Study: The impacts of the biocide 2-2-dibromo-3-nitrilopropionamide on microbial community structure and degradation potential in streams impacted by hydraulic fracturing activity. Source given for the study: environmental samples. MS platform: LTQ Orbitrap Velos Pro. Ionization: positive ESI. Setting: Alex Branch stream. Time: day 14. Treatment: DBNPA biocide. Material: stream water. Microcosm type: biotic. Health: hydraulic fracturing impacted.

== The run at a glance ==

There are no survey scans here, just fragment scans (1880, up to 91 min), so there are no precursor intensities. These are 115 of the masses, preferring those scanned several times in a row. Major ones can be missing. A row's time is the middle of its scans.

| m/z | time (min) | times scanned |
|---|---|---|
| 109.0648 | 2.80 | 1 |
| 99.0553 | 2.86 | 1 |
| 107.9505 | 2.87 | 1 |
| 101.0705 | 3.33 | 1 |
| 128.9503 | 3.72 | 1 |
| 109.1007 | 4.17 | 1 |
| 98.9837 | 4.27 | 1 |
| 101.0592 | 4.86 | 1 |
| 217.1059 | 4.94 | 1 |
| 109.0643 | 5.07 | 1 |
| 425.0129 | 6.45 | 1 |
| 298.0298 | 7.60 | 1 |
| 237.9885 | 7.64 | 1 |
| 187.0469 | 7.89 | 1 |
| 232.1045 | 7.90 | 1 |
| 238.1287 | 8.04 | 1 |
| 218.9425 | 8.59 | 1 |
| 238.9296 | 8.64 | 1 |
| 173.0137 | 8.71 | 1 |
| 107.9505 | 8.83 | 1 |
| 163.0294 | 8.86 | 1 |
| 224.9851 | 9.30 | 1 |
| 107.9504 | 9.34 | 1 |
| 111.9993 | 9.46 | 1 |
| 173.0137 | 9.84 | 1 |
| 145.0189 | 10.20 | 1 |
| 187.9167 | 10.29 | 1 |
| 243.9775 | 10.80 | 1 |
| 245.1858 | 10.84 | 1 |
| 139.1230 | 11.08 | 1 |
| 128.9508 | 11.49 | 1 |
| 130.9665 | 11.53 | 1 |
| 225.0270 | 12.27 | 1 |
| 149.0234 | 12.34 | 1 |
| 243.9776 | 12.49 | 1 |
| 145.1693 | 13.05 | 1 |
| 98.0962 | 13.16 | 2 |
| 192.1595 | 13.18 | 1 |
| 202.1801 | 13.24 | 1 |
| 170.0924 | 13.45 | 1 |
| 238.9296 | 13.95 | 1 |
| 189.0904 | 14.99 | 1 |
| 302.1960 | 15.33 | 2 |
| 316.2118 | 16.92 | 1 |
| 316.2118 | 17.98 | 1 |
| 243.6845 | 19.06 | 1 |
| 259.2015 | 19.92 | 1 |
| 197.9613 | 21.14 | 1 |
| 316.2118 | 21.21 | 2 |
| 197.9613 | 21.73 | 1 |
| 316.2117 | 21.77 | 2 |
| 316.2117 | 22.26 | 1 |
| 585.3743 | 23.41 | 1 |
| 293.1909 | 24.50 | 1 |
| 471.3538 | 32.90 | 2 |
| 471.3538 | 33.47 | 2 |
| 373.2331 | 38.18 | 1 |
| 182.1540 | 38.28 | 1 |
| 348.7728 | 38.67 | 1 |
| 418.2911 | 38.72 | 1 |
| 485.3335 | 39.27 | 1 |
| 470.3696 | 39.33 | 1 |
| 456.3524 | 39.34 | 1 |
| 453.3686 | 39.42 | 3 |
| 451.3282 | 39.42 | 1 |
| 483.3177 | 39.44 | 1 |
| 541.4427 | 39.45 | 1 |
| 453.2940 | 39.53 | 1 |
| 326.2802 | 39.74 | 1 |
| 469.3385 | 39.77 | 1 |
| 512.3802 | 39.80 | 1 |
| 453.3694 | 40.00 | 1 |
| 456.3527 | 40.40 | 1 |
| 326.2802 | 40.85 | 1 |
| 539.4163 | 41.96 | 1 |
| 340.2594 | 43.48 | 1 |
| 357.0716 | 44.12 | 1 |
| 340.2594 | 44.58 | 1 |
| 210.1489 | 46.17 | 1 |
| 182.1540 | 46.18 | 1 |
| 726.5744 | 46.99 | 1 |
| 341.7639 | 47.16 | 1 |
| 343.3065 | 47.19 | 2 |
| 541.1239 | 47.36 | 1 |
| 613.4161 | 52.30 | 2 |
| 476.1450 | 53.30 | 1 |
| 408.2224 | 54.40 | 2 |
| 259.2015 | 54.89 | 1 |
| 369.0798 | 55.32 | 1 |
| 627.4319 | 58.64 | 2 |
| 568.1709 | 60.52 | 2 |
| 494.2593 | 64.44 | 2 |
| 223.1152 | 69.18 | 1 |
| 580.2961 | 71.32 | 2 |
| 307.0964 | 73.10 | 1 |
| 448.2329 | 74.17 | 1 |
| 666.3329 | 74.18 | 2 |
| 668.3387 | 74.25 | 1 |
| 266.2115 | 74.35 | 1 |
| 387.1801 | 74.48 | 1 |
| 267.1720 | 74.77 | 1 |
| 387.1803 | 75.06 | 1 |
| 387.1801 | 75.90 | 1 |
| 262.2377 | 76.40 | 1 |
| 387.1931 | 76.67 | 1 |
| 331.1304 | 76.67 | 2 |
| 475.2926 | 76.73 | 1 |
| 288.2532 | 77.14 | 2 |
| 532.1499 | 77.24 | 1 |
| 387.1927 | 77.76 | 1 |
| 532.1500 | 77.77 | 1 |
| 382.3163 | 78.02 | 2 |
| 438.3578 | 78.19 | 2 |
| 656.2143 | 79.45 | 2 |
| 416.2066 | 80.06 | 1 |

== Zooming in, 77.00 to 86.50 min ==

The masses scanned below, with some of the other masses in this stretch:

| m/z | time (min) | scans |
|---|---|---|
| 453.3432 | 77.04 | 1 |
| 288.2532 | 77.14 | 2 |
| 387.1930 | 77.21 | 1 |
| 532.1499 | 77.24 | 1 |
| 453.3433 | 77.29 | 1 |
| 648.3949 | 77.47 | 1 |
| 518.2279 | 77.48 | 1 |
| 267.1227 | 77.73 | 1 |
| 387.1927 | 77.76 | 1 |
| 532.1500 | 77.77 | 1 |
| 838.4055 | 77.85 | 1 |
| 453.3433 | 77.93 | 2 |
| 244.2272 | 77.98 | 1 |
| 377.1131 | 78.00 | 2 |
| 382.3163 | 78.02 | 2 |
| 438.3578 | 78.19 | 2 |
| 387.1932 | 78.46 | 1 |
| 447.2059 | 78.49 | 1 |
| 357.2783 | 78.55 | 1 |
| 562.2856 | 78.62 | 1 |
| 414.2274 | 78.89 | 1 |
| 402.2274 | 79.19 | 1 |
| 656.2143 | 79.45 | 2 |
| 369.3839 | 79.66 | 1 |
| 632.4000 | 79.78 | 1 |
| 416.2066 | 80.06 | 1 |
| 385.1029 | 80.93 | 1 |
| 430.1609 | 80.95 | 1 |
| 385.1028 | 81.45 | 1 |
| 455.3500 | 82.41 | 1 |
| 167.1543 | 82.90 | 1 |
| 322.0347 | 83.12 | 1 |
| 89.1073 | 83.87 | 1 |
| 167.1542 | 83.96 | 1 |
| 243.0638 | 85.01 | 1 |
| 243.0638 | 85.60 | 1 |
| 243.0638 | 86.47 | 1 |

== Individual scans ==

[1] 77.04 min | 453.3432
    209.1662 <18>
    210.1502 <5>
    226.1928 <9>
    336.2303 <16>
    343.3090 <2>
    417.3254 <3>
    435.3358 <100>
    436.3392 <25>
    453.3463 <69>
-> [M+H]+ of C24H44N4O4; best candidate, uncertain: O=C1CCCCC(=O)NCCCCCCNC(=O)CCCCC(=O)NCCCCCCN1. Class: Lactams.
Candidates for C24H44N4O4 [M+H]+, with the chance of each:
  65% O=C1CCCCC(=O)NCCCCCCNC(=O)CCCCC(=O)NCCCCCCN1
  8% O=C1CCCCCNC(=O)CCCCCNC(=O)CCCCCNC(=O)CCCCCN1
  27% other
Peaks:
  209.1662 C12H21N2O+
  210.1502 C12H20NO2+
  435.3358 C24H43N4O3+ (loss of H2O)
  453.3463 precursor

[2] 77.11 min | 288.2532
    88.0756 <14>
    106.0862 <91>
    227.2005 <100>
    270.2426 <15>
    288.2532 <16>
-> Likely Lauryl diethanolamide, CCCCCCCCCCCC(=O)N(CCO)CCO or a close isomer (C16H33NO3, [M+H]+).
Candidates for C16H33NO3 [M+H]+, with the chance of each:
  43% Lauryl diethanolamide, CCCCCCCCCCCC(=O)N(CCO)CCO
  57% other
Peaks:
  88.0756 C4H10NO+
  106.0862 C4H12NO2+
  227.2005 C14H27O2+ (loss of C2H7NO)
  270.2426 C16H32NO2+ (loss of H2O)
  288.2532 precursor

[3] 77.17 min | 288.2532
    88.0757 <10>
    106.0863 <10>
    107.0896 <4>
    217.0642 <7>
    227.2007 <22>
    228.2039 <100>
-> Ion formula C16H34NO3+; adduct and structure open. Some main peaks are unassigned, so the spectrum may be mixed.

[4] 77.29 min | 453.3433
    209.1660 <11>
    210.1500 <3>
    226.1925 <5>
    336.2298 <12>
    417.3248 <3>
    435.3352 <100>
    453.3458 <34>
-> [M+H]+ of C24H44N4O4; best candidate, uncertain: O=C1CCCCC(=O)NCCCCCCNC(=O)CCCCC(=O)NCCCCCCN1.
Candidates for C24H44N4O4 [M+H]+, with the chance of each:
  64% O=C1CCCCC(=O)NCCCCCCNC(=O)CCCCC(=O)NCCCCCCN1
  8% O=C1CCCCCNC(=O)CCCCCNC(=O)CCCCCNC(=O)CCCCCN1
  28% other
Peaks:
  209.1660 C12H21N2O+
  435.3352 C24H43N4O3+ (loss of H2O)
  453.3458 precursor

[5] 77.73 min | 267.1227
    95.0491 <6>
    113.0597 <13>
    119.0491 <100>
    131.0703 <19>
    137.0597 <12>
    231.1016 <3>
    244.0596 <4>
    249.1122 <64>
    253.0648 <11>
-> Ion formula C14H19O5+; adduct and structure open.
Peaks:
  95.0491 C6H7O+
  113.0597 C6H9O2+
  119.0491 C8H7O+
  131.0703 C6H11O3+
  137.0597 C8H9O2+
  249.1122 C14H17O4+ (loss of H2O)

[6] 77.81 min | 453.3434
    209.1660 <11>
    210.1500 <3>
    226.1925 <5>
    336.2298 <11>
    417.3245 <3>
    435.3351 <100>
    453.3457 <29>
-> [M+H]+ of C24H44N4O4; best candidate, uncertain: O=C1CCCCC(=O)NCCCCCCNC(=O)CCCCC(=O)NCCCCCCN1.
Candidates for C24H44N4O4 [M+H]+, with the chance of each:
  64% O=C1CCCCC(=O)NCCCCCCNC(=O)CCCCC(=O)NCCCCCCN1
  8% O=C1CCCCCNC(=O)CCCCCNC(=O)CCCCCNC(=O)CCCCCN1
  28% other
Peaks:
  209.1660 C12H21N2O+
  226.1925 C12H24N3O+
  435.3351 C24H43N4O3+ (loss of H2O)
  453.3457 precursor

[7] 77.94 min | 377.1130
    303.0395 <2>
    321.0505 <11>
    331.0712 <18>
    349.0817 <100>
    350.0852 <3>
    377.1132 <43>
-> Losses from the precursor: C2H4 to 349.0817, C2H6O to 331.0712, C4H8 to 321.0505. Ranked ion formulas (unconfirmed): C21H17N2O5+, score 0.57. The first would be C21H16N2O5 as [M+H]+. Assuming C21H17N2O5+: assigned ions: 349.0817 C19H13N2O5+, 331.0712 C19H11N2O4+, 321.0505 C17H9N2O5+. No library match.

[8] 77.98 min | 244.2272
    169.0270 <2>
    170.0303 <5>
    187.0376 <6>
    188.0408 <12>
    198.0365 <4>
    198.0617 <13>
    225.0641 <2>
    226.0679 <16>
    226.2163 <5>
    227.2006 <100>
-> Ion formula C14H30NO2+; adduct and structure open.
Peaks:
  226.2163 C14H28NO+ (loss of H2O)
  227.2006 C14H27O2+ (loss of NH3)

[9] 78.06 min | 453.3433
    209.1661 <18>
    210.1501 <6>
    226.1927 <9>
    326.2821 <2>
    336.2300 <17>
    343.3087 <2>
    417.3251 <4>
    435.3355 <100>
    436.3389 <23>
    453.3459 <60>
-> [M+H]+ of C24H44N4O4; best candidate, uncertain: O=C1CCCCC(=O)NCCCCCCNC(=O)CCCCC(=O)NCCCCCCN1.
Candidates for C24H44N4O4 [M+H]+, with the chance of each:
  65% O=C1CCCCC(=O)NCCCCCCNC(=O)CCCCC(=O)NCCCCCCN1
  8% O=C1CCCCCNC(=O)CCCCCNC(=O)CCCCCNC(=O)CCCCCN1
  27% other
Peaks:
  209.1661 C12H21N2O+
  210.1501 C12H20NO2+
  435.3355 C24H43N4O3+ (loss of H2O)
  453.3459 precursor

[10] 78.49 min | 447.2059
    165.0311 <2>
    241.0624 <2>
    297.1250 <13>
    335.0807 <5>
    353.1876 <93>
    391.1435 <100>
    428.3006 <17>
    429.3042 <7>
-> Losses from the precursor: C4H8 to 391.1435. Ranked ion formulas (unconfirmed): C22H31N4O4S+, score 0.11. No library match.

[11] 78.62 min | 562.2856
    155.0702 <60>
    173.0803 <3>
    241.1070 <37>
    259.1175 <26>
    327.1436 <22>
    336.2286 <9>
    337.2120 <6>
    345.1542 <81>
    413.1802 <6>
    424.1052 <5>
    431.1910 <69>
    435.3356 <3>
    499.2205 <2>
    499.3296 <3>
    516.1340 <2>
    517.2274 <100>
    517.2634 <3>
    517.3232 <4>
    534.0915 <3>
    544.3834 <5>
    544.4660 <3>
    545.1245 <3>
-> Losses from the precursor: C2H7N to 517.2274. Ranked ion formulas (unconfirmed): C26H44NO12+, score 0.30. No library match.

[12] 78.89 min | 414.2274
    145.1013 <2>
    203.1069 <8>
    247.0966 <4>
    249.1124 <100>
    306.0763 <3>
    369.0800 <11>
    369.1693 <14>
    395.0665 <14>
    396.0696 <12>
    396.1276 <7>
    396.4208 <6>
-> Losses from the precursor: C2H7N to 369.1693. Ranked ion formulas (unconfirmed): C24H32NO5+, score 0.31. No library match.

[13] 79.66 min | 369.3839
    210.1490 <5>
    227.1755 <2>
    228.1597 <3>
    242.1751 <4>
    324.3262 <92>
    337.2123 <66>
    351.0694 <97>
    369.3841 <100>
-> Ion formula C23H49N2O+; adduct and structure open.

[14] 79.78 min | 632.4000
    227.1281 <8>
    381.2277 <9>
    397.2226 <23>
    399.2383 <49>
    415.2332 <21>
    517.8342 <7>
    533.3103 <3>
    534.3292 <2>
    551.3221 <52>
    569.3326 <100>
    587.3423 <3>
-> Ranked ion formulas (unconfirmed): C32H58NO11+, score 0.31. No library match.

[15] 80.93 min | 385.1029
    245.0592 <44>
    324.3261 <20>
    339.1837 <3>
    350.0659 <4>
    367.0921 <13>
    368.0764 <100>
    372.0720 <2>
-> Losses from the precursor: NH3 to 368.0764, H2O to 367.0921. Ranked ion formulas (unconfirmed): C19H17N2O7+, score 0.73; C17H19ClN4NaO3+, score 0.09. The first would be C19H16N2O7 as [M+H]+. Assuming C19H17N2O7+: assigned ions: 368.0764 C19H14NO7+, 367.0921 C19H15N2O6+, 350.0659 C19H12NO6+, 245.0592 C17H9O2+. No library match.

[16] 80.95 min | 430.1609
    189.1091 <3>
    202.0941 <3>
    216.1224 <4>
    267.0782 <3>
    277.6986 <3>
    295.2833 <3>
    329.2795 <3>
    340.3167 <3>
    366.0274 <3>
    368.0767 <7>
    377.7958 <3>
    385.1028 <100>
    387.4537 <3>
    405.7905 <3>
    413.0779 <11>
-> Losses from the precursor: C2H7N to 385.1028. Ranked ion formulas (unconfirmed): C21H24N3O7+, score 0.09. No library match.

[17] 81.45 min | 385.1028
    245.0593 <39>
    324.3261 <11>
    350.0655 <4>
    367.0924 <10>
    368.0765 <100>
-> Losses from the precursor: NH3 to 368.0765. Ranked ion formulas (unconfirmed): C19H17N2O7+, score 0.72; C16H18FN2O8+, score 0.27. Assuming C19H17N2O7+: fragment formulas: 368.0765 C19H14NO7+, 367.0924 C19H15N2O6+, 245.0593 C17H9O2+. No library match.

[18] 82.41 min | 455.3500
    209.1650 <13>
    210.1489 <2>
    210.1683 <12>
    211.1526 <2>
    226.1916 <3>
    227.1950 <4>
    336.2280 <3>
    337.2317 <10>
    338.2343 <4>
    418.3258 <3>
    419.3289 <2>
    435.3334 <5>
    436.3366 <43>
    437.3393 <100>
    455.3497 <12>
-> Best ion formula, uncertain: C24H45N4O4+. The selected precursor is its M+2 isotope peak.

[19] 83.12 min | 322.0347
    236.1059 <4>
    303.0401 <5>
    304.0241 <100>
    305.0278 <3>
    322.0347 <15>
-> Losses from the precursor: H2O to 304.0241. Ranked ion formulas (unconfirmed): C12H13NNaO6S+, score 0.13. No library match.

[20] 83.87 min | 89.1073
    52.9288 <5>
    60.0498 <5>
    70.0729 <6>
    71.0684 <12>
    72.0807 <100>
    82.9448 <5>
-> Likely formula C4H12N2 ([M+H]+, ion C4H13N2+). Class: Organonitrogen compounds.
Candidates for C4H12N2 [M+H]+, with the chance of each:
  47% Putrescine, NCCCCN
  5% 1,1-Dimethylethylenediamine, CN(C)CCN
  48% other
Peaks:
  72.0807 C4H10N+ (loss of NH3)

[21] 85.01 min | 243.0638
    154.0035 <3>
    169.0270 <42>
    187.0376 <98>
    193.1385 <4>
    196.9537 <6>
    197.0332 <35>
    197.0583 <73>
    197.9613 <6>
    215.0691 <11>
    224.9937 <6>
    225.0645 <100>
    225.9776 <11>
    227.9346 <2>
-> Losses from the precursor: CO to 215.0691, CH2O2 to 197.0583. Formula: undetermined. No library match.

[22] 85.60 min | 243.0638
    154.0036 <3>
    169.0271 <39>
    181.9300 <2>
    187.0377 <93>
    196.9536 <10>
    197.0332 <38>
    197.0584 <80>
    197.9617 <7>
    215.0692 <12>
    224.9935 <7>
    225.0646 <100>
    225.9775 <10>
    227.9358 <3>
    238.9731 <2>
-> Losses from the precursor: CO to 215.0692, CH2O2 to 197.0584. Formula: undetermined. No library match.

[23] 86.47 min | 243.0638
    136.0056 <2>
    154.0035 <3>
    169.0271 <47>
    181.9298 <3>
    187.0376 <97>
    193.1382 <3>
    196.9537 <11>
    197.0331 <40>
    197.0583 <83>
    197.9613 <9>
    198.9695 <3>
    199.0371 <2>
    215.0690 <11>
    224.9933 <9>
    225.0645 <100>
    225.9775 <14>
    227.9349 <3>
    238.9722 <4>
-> Losses from the precursor: CO to 215.0690, CH2O2 to 197.0583. Formula: undetermined. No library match.

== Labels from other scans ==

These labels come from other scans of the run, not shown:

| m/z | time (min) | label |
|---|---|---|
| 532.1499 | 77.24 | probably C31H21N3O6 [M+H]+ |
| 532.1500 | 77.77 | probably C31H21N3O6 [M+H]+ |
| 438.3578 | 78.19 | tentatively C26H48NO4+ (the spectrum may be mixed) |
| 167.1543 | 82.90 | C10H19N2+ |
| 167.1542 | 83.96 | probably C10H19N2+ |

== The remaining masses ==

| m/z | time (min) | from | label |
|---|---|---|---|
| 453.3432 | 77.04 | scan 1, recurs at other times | tentatively O=C1CCCCC(=O)NCCCCCCNC(=O)CCCCC(=O)NCCCCCCN1, C24H44N4O4 [M+H]+, usually a lab contaminant (perhaps background, or a peak's tail) |
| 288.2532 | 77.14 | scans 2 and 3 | likely Lauryl diethanolamide or an isomer, C16H33NO3 [M+H]+, usually a lab contaminant |
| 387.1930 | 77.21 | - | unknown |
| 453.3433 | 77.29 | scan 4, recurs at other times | tentatively O=C1CCCCC(=O)NCCCCCCNC(=O)CCCCC(=O)NCCCCCCN1, C24H44N4O4 [M+H]+, usually a lab contaminant (perhaps background, or a peak's tail) |
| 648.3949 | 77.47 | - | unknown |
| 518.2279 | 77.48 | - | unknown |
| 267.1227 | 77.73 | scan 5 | C14H19O5+ |
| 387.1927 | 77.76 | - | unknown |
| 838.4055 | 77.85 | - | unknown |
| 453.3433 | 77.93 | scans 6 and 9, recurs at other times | tentatively O=C1CCCCC(=O)NCCCCCCNC(=O)CCCCC(=O)NCCCCCCN1, C24H44N4O4 [M+H]+, usually a lab contaminant (perhaps background, or a peak's tail) |
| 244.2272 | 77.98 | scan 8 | C14H30NO2+ |
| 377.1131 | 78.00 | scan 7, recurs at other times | unknown (perhaps background, or a peak's tail) |
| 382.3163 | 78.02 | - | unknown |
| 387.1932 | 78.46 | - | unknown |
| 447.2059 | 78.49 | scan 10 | unknown |
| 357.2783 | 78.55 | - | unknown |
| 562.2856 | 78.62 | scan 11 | unknown |
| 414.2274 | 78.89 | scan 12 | unknown |
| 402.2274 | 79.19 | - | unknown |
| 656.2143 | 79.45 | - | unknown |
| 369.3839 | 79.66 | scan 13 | probably C23H49N2O+ |
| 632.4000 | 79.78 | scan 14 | unknown |
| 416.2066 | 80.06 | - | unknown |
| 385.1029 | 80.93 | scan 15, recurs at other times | unknown (perhaps background, or a peak's tail) |
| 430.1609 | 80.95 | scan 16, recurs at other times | unknown (perhaps background, or a peak's tail) |
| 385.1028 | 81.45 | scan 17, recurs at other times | unknown (perhaps background, or a peak's tail) |
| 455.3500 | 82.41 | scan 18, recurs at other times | perhaps an isotope peak of C24H45N4O4+ (perhaps background, or a peak's tail) |
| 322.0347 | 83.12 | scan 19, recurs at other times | unknown (perhaps background, or a peak's tail) |
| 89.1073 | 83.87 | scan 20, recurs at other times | probably C4H12N2 [M+H]+ (perhaps background, or a peak's tail) |
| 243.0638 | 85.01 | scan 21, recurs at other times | unknown (perhaps background, or a peak's tail) |
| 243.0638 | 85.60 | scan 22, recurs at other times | unknown (perhaps background, or a peak's tail) |
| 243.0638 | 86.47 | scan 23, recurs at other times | unknown (perhaps background, or a peak's tail) |